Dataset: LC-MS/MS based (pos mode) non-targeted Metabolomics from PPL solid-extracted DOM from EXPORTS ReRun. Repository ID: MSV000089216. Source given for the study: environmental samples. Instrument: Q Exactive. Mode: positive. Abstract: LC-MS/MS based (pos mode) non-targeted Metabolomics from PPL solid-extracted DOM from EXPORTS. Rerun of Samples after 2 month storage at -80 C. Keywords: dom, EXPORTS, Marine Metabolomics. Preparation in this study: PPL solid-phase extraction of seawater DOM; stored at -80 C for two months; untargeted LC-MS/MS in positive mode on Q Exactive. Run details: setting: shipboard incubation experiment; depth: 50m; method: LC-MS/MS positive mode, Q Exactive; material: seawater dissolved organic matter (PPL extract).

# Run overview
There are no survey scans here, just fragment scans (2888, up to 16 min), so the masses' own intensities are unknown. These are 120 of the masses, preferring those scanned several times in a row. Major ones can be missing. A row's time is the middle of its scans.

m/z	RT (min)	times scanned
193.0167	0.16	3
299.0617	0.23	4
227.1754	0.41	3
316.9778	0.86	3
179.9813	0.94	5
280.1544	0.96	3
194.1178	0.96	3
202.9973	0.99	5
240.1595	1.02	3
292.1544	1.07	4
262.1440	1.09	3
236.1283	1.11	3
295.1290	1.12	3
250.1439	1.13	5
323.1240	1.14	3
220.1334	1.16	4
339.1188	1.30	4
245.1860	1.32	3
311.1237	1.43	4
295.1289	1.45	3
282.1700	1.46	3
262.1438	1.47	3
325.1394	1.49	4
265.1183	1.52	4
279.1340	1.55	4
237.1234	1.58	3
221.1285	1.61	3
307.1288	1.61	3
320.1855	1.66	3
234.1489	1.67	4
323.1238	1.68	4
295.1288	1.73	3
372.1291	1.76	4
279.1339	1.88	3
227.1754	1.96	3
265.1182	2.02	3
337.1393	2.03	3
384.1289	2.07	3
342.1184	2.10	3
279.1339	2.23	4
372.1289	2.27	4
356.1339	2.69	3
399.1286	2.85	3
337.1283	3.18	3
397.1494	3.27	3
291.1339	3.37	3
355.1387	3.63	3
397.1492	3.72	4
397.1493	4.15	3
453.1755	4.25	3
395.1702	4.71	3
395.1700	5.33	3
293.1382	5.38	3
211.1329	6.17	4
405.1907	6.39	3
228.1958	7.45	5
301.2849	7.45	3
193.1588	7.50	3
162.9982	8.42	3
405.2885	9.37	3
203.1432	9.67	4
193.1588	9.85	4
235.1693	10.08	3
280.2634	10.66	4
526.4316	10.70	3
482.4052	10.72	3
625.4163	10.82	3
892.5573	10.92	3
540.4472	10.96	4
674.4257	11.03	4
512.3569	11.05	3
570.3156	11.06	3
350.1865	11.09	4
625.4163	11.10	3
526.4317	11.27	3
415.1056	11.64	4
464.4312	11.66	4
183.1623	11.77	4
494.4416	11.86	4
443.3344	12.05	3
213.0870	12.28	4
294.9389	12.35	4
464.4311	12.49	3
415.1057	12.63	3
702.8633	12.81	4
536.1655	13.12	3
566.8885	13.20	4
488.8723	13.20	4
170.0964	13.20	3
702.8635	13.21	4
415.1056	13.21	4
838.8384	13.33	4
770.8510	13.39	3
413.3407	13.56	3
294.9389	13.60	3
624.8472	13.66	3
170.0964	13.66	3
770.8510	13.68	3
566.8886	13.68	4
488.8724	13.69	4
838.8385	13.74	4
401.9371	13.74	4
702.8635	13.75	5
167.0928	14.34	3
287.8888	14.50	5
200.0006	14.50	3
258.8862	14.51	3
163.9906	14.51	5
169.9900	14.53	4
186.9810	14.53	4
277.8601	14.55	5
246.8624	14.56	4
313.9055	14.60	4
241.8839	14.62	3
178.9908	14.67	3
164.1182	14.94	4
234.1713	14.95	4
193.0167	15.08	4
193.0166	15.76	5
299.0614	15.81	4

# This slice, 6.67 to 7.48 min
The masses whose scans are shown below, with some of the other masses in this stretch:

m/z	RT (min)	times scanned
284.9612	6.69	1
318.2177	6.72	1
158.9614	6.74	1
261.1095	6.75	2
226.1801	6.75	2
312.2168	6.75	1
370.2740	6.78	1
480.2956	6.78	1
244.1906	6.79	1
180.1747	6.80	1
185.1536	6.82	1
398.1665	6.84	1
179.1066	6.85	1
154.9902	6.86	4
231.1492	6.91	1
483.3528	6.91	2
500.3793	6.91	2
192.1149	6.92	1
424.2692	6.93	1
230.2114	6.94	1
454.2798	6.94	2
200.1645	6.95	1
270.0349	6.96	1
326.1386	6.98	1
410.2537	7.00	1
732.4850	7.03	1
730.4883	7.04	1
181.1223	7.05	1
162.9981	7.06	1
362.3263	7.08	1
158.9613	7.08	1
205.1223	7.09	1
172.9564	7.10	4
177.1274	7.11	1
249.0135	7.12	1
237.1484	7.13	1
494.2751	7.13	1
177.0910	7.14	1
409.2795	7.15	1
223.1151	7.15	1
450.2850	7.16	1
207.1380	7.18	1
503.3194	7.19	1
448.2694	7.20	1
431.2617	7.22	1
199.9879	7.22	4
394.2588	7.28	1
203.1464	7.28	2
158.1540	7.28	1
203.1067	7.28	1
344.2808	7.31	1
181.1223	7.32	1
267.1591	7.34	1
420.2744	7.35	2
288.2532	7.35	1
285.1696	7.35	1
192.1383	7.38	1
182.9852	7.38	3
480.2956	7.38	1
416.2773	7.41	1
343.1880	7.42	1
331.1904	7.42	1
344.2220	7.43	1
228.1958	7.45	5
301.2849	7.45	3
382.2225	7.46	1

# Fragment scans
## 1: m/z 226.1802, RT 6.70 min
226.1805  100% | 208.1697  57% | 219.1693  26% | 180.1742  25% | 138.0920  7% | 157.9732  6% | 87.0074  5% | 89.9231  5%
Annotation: Composition C13H24NO2+; not identified further. (p = 0.97).
Possible structures for C13H23NO2 [M+H]+ (probability):
  3-(dimethylaminomethylidene)-5-hexyloxolan-2-one, CCCCCCC1CC(=CN(C)C)C(=O)O1 0.10
  other 0.90
Fragment ions:
  138.0920 = C8H12NO+ (C5H12O lost)
  208.1697 = C13H22NO+ (H2O lost)
  226.1805 = C13H24NO2+ precursor

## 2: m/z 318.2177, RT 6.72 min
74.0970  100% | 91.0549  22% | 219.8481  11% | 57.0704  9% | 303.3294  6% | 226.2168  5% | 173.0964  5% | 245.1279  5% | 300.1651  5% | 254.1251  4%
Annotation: Candidate ion formulas, none certain: C18H28N3O2+ 0.73. Top candidate: [M+H]+ of C18H27N3O2. Under C18H28N3O2+: fragments: 173.0964 C12H13O+, 91.0549 C7H7+, 74.0970 C4H12N+, 57.0704 C4H9+.

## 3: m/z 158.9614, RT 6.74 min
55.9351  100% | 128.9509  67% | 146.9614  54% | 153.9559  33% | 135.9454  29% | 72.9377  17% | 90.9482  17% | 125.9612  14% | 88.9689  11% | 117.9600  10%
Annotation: Likely salt cluster ion. (p = 0.80)

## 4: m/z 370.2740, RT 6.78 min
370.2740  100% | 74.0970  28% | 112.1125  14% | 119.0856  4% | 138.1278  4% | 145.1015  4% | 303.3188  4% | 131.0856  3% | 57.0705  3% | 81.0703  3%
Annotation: Ion formula probably C24H36NO2+. (p = 0.86).
Fragment ions:
  57.0705 = C4H9+
  74.0970 = C4H12N+
  81.0703 = C6H9+
  112.1125 = C7H14N+
  119.0856 = C9H11+
  131.0856 = C10H11+
  138.1278 = C9H16N+
  145.1015 = C11H13+
  370.2740 = C24H36NO2+ precursor

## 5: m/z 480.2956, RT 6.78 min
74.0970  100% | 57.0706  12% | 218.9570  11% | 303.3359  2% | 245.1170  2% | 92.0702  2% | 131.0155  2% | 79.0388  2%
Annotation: Small ions: 74.0970 C4H12N+, 57.0706 C4H9+.

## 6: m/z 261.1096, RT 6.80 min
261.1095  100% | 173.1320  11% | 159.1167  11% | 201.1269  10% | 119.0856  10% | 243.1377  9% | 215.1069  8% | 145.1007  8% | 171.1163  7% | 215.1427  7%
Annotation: Likely formula C13H18O4 ([M+Na]+, ion C13H18NaO4+). (p = 0.87).
Fragment ions:
  119.0856 = C9H11+
  145.1007 = C11H13+
  159.1167 = C12H15+
  261.1095 = C13H18NaO4+ precursor

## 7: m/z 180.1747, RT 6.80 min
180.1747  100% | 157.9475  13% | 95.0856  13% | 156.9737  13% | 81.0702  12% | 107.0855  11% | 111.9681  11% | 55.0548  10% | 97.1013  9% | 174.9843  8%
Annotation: Composition C12H22N+; not identified further. Possibly formed in the source. (p = 1.00).
Fragment ions:
  55.0548 = C4H7+
  81.0702 = C6H9+ (C6H13N lost)
  95.0856 = C7H11+ (C5H11N lost)
  97.1013 = C7H13+ (C5H9N lost)
  107.0855 = C8H11+ (C4H11N lost)
  180.1747 = C12H22N+ precursor

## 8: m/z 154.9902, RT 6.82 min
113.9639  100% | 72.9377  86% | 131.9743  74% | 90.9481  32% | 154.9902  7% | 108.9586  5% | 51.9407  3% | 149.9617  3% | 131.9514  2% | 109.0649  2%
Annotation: Likely inorganic or metal-containing ion. (p = 0.80)

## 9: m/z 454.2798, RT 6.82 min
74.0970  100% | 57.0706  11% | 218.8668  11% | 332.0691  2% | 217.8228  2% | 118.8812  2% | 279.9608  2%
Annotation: Ion formula probably C24H40NO7+. (p = 0.71).
Fragment ions:
  57.0706 = C4H9+
  74.0970 = C4H12N+

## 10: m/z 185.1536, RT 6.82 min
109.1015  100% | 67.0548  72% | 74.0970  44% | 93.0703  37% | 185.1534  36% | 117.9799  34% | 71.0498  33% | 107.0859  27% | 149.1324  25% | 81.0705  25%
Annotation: Likely formula C11H20O2 ([M+H]+, ion C11H21O2+). (p = 0.90).
Fragment ions:
  67.0548 = C5H7+
  71.0498 = C4H7O+
  81.0705 = C6H9+
  93.0703 = C7H9+
  107.0859 = C8H11+
  109.1015 = C8H13+ (C3H8O2 lost)
  149.1324 = C11H17+ (2 H2O lost)
  185.1534 = C11H21O2+ precursor

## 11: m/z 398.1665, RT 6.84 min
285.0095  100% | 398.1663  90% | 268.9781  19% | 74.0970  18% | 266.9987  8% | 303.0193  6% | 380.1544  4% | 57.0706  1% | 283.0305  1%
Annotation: Likely siloxane background ion. (p = 0.95)

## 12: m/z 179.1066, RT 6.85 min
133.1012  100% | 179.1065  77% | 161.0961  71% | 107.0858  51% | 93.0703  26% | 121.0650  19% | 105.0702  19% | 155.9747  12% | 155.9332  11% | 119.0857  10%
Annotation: Likely formula C11H14O2 ([M+H]+, ion C11H15O2+). (p = 0.77).
Fragment ions:
  93.0703 = C7H9+ (C4H6O2 lost)
  105.0702 = C8H9+ (C3H6O2 lost)
  107.0858 = C8H11+ (C3H4O2 lost)
  119.0857 = C9H11+ (C2H4O2 lost)
  121.0650 = C8H9O+ (C3H6O lost)
  133.1012 = C10H13+ (CH2O2 lost)
  161.0961 = C11H13O+ (H2O lost)
  179.1065 = C11H15O2+ precursor

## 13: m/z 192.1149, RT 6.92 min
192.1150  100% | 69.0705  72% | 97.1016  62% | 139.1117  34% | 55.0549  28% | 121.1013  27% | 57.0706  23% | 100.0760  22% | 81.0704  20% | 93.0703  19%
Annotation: Ion formula probably C9H19ClNO+. The call may need more than this one scan. (p = 0.83).
Possible structures for C9H18ClNO [M+H]+ (probability):
  N-(4-chlorobutyl)pentanamide, CCCCC(=O)NCCCCCl 0.31
  N-(4-chlorobutyl)-3-methylbutanamide, CC(C)CC(=O)NCCCCCl 0.13
  other 0.56
Fragment ions:
  55.0549 = C4H7+
  57.0706 = C4H9+
  69.0705 = C5H9+
  81.0704 = C6H9+
  93.0703 = C7H9+
  97.1016 = C7H13+ (C2H6ClNO lost)
  100.0760 = C5H10NO+ (C4H9Cl lost)
  192.1150 = C9H19ClNO+ precursor

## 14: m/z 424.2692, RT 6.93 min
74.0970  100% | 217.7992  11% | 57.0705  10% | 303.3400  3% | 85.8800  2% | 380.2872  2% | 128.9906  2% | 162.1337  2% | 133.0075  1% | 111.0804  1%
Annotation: Ion formula probably C23H38NO6+. This ion alone may not settle the call. (p = 0.61).
Fragment ions:
  57.0705 = C4H9+
  74.0970 = C4H12N+

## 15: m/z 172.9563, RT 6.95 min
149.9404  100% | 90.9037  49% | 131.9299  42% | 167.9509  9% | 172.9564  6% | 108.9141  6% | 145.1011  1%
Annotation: Likely inorganic or metal-containing ion. (p = 0.80)

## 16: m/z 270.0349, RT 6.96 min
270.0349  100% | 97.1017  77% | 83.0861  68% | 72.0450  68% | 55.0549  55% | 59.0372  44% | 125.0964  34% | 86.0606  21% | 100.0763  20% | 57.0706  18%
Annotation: Candidate ion formulas, none certain: C12H13ClNO2S+ 0.89. Top candidate: [M+H]+ of C12H12ClNO2S. Under C12H13ClNO2S+: fragment formulas: 100.0763 C5H10NO+, 86.0606 C4H8NO+, 83.0861 C6H11+, 72.0450 C3H6NO+, 57.0706 C4H9+, 55.0549 C4H7+.

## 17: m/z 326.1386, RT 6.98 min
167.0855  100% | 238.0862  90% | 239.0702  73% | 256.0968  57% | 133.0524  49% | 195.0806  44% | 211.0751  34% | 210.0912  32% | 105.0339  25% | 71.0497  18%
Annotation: Composition C19H20NO4+; not identified further. (p = 0.99).
Fragment ions:
  71.0497 = C4H7O+
  105.0339 = C7H5O+
  133.0524 = C8H7NO+•
  167.0855 = C13H11+
  195.0806 = C14H11O+
  210.0912 = C14H12NO+
  211.0751 = C14H11O2+
  238.0862 = C15H12NO2+ (C4H8O2 lost)
  239.0702 = C15H11O3+ (C4H9NO lost)
  256.0968 = C15H14NO3+ (C4H6O lost)

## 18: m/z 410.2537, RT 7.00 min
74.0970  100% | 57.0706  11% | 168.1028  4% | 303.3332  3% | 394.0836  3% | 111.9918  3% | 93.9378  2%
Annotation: Ion formula probably C22H36NO6+. (p = 0.58).
Possible structures for C22H35NO6 [M+H]+ (probability):
  CCCCNC(=O)C1OC2OC3(CCCCC3)OC2C2OC3(CCCCC3)OC12 0.25
  other 0.75
Fragment ions:
  57.0706 = C4H9+
  74.0970 = C4H12N+
  168.1028 = C9H14NO2+

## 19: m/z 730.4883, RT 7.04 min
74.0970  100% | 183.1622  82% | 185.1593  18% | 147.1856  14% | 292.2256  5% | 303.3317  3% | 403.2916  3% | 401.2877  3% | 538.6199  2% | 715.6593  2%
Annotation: Candidate ion formulas, none certain: C42H68NO9+ 0.30. Small ions: 74.0970 C4H12N+.

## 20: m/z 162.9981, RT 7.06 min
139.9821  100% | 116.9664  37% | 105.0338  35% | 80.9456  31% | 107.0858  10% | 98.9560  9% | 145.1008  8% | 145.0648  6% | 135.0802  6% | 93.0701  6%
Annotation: Likely inorganic or metal-containing ion. A better scan would help confirm this. (p = 0.78)

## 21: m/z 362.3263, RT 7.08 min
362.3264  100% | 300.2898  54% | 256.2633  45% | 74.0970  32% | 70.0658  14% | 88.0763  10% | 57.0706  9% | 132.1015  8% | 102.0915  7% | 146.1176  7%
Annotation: Tentatively CCCCCCCCCCCCN(CCOCCO)CCOCCO or a related isomer (C20H43NO4, [M+H]+). (p = 0.54). Class: Organonitrogen compounds.
Fragment ions:
  57.0706 = C4H9+
  70.0658 = C4H8N+
  74.0970 = C4H12N+
  88.0763 = C4H10NO+
  102.0915 = C5H12NO+
  132.1015 = C6H14NO2+
  146.1176 = C7H16NO2+
  300.2898 = C18H38NO2+ (C2H6O2 lost)
  362.3264 = C20H44NO4+ precursor

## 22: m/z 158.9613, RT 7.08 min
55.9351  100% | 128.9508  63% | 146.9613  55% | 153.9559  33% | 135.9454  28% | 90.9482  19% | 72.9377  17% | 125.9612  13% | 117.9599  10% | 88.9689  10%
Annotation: Likely salt cluster ion. (p = 0.80)

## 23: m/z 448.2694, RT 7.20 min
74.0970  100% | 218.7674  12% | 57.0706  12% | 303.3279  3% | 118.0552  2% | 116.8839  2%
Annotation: Candidate ion formulas, none certain: C25H38NO6+ 0.62. Under C25H38NO6+: fragment formulas: 74.0970 C4H12N+, 57.0706 C4H9+.

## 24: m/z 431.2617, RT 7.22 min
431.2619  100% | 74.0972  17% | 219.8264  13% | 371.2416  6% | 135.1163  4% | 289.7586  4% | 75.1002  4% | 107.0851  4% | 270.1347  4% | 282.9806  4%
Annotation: Ion formula probably C20H40NaO8+. This ion alone may not settle the call.

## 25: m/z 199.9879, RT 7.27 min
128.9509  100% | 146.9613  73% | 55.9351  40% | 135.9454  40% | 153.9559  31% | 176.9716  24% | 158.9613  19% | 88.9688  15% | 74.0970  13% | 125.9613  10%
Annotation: Likely inorganic or metal-containing ion. (p = 0.80)

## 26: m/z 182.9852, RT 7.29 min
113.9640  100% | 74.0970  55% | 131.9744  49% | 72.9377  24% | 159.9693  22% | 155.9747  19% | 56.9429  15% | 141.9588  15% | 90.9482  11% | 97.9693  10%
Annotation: Likely inorganic or metal-containing ion. (p = 0.80)

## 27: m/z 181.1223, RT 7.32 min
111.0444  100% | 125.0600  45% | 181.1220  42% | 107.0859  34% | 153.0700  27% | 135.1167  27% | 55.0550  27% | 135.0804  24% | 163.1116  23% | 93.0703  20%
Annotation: Likely formula C11H16O2 ([M+H]+, ion C11H17O2+). (p = 0.84).
Fragment ions:
  55.0550 = C4H7+
  93.0703 = C7H9+ (C4H8O2 lost)
  107.0859 = C8H11+ (C3H6O2 lost)
  111.0444 = C6H7O2+ (C5H10 lost)
  125.0600 = C7H9O2+ (C4H8 lost)
  135.0804 = C9H11O+ (C2H6O lost)
  135.1167 = C10H15+ (CH2O2 lost)
  163.1116 = C11H15O+ (H2O lost)
  181.1220 = C11H17O2+ precursor

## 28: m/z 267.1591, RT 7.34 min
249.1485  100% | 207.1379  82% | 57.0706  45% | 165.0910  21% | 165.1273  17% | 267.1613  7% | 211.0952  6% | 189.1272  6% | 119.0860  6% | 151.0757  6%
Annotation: Composition C15H23O4+; not identified further. (p = 0.99).
Fragment ions:
  57.0706 = C4H9+
  119.0860 = C9H11+
  151.0757 = C9H11O2+
  165.0910 = C10H13O2+
  165.1273 = C11H17O+
  189.1272 = C13H17O+ (C2H6O3 lost)
  207.1379 = C13H19O2+ (C2H4O2 lost)
  249.1485 = C15H21O3+ (H2O lost)
  267.1613 = C15H23O4+ precursor

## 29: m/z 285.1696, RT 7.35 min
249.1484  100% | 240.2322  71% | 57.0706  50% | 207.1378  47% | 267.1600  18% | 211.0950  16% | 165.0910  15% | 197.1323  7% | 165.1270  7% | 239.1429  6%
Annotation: Likely formula C15H24O5 ([M+H]+, ion C15H25O5+). (p = 0.82).
Fragment ions:
  57.0706 = C4H9+
  165.0910 = C10H13O2+
  165.1270 = C11H17O+
  207.1378 = C13H19O2+ (C2H6O3 lost)
  249.1484 = C15H21O3+ (2 H2O lost)
  267.1600 = C15H23O4+ (H2O lost)

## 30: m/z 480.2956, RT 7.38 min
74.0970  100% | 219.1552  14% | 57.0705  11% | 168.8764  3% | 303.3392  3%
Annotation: Ion formula probably C26H42NO7+. This ion alone may not settle the call. (p = 0.62).
Fragment ions:
  57.0705 = C4H9+
  74.0970 = C4H12N+

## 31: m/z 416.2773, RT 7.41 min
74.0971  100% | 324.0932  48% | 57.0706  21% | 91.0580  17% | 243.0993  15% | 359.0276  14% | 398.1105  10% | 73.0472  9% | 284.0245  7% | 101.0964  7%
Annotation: Composition C18H43NO7P+; not identified further. (p = 0.99). Class: Organic phosphoric acids and derivatives.
Fragment ions:
  57.0706 = C4H9+
  101.0964 = C6H13O+
  243.0993 = C8H20O6P+

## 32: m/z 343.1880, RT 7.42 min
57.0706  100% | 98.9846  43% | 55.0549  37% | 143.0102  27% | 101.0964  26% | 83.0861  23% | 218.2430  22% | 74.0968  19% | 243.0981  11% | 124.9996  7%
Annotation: Likely formula C14H31O7P ([M+H]+, ion C14H32O7P+). (p = 0.97). Class: Organic phosphoric acids and derivatives.
Possible structures for C14H31O7P [M+H]+ (probability):
  bis(2-butoxyethyl) 2-hydroxyethyl phosphate, CCCCOCCOP(=O)(OCCO)OCCOCCCC 0.24
  CCCCOCCOCCOP(=O)(O)OCCOCCCC (in silico) 0.05
  other 0.71
Fragment ions:
  55.0549 = C4H7+
  57.0706 = C4H9+
  83.0861 = C6H11+
  98.9846 = H4O4P+
  101.0964 = C6H13O+
  124.9996 = C2H6O4P+
  143.0102 = C2H8O5P+

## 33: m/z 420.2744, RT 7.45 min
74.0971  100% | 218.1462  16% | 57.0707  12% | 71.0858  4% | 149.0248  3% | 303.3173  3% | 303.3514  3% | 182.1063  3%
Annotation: Candidate ion formulas, none certain: C24H38NO5+ 0.61. Under C24H38NO5+: fragment formulas: 74.0971 C4H12N+, 71.0858 C5H11+, 57.0707 C4H9+.

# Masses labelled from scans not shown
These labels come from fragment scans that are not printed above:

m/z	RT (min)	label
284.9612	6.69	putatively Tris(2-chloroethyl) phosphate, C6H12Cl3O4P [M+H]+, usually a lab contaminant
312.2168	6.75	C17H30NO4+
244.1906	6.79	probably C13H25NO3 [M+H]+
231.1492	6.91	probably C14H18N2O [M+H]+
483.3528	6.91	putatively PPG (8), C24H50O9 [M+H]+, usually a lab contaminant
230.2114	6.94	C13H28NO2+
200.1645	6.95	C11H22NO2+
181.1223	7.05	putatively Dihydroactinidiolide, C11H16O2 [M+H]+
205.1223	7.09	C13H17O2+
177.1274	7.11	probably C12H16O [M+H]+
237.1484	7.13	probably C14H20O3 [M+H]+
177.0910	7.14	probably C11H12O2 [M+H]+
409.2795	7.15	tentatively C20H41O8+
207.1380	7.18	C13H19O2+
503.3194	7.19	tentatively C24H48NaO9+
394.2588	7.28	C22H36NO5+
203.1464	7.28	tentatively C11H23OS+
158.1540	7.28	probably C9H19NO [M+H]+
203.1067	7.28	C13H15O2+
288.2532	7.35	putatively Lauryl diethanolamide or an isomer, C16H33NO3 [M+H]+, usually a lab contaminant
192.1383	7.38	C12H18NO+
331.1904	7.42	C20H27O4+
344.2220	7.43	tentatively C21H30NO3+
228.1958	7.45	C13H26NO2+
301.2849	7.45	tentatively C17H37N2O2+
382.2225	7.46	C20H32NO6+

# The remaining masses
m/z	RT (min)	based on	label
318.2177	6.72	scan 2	unknown
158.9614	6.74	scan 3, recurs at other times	probably a salt cluster ion (perhaps background, or a peak's tail)
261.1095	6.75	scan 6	probably C13H18O4 [M+Na]+
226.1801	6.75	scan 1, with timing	probably [M+H-H2O]+ of the molecule that gives 244.1906 (C13H25NO3)
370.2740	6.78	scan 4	tentatively C24H36NO2+
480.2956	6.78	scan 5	unknown
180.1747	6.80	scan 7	C12H22N+
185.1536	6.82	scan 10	probably C11H20O2 [M+H]+
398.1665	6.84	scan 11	probably a siloxane background ion
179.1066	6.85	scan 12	probably C11H14O2 [M+H]+
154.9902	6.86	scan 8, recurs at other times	probably an inorganic or metal-containing ion (perhaps background, or a peak's tail)
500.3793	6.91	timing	probably [M+NH4]+ of the molecule that gives 483.3528 (putatively PPG (8)), usually a lab contaminant
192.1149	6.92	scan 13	tentatively C9H19ClNO+
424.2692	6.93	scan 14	tentatively C23H38NO6+
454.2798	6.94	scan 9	tentatively C24H40NO7+
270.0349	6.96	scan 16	unknown
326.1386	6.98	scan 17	C19H20NO4+
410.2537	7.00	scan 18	tentatively C22H36NO6+
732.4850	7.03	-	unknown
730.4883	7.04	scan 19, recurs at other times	unknown (perhaps background, or a peak's tail)
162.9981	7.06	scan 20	probably an inorganic or metal-containing ion
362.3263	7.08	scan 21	tentatively CCCCCCCCCCCCN(CCOCCO)CCOCCO or an isomer, C20H43NO4 [M+H]+, usually a lab contaminant
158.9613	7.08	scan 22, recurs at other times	probably a salt cluster ion (perhaps background, or a peak's tail)
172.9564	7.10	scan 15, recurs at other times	probably an inorganic or metal-containing ion (perhaps background, or a peak's tail)
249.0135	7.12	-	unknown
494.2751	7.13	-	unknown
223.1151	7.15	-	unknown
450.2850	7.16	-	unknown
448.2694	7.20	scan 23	unknown
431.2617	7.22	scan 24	tentatively C20H40NaO8+
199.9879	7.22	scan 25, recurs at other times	probably an inorganic or metal-containing ion (perhaps background, or a peak's tail)
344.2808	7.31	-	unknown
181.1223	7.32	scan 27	probably C11H16O2 [M+H]+
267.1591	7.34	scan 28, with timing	probably [M+H-H2O]+ of the molecule that gives 285.1696 (C15H24O5)
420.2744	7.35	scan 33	unknown
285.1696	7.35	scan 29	probably C15H24O5 [M+H]+
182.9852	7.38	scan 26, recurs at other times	probably an inorganic or metal-containing ion (perhaps background, or a peak's tail)
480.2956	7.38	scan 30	tentatively C26H42NO7+
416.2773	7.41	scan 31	C18H43NO7P+
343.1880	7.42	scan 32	probably C14H31O7P [M+H]+

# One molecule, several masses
- At 6.79 min, 2 masses probably come from one molecule, C13H25NO3: 244.1906 [M+H]+ and 226.1801 [M+H-H2O]+.
- At 6.91 min, 2 masses probably come from one molecule, putatively PPG (8) (C24H50O9), usually a lab contaminant: 483.3528 [M+H]+ and 500.3793 [M+NH4]+.
- At 7.35 min, 2 masses probably come from one molecule, C15H24O5: 285.1696 [M+H]+ and 267.1591 [M+H-H2O]+.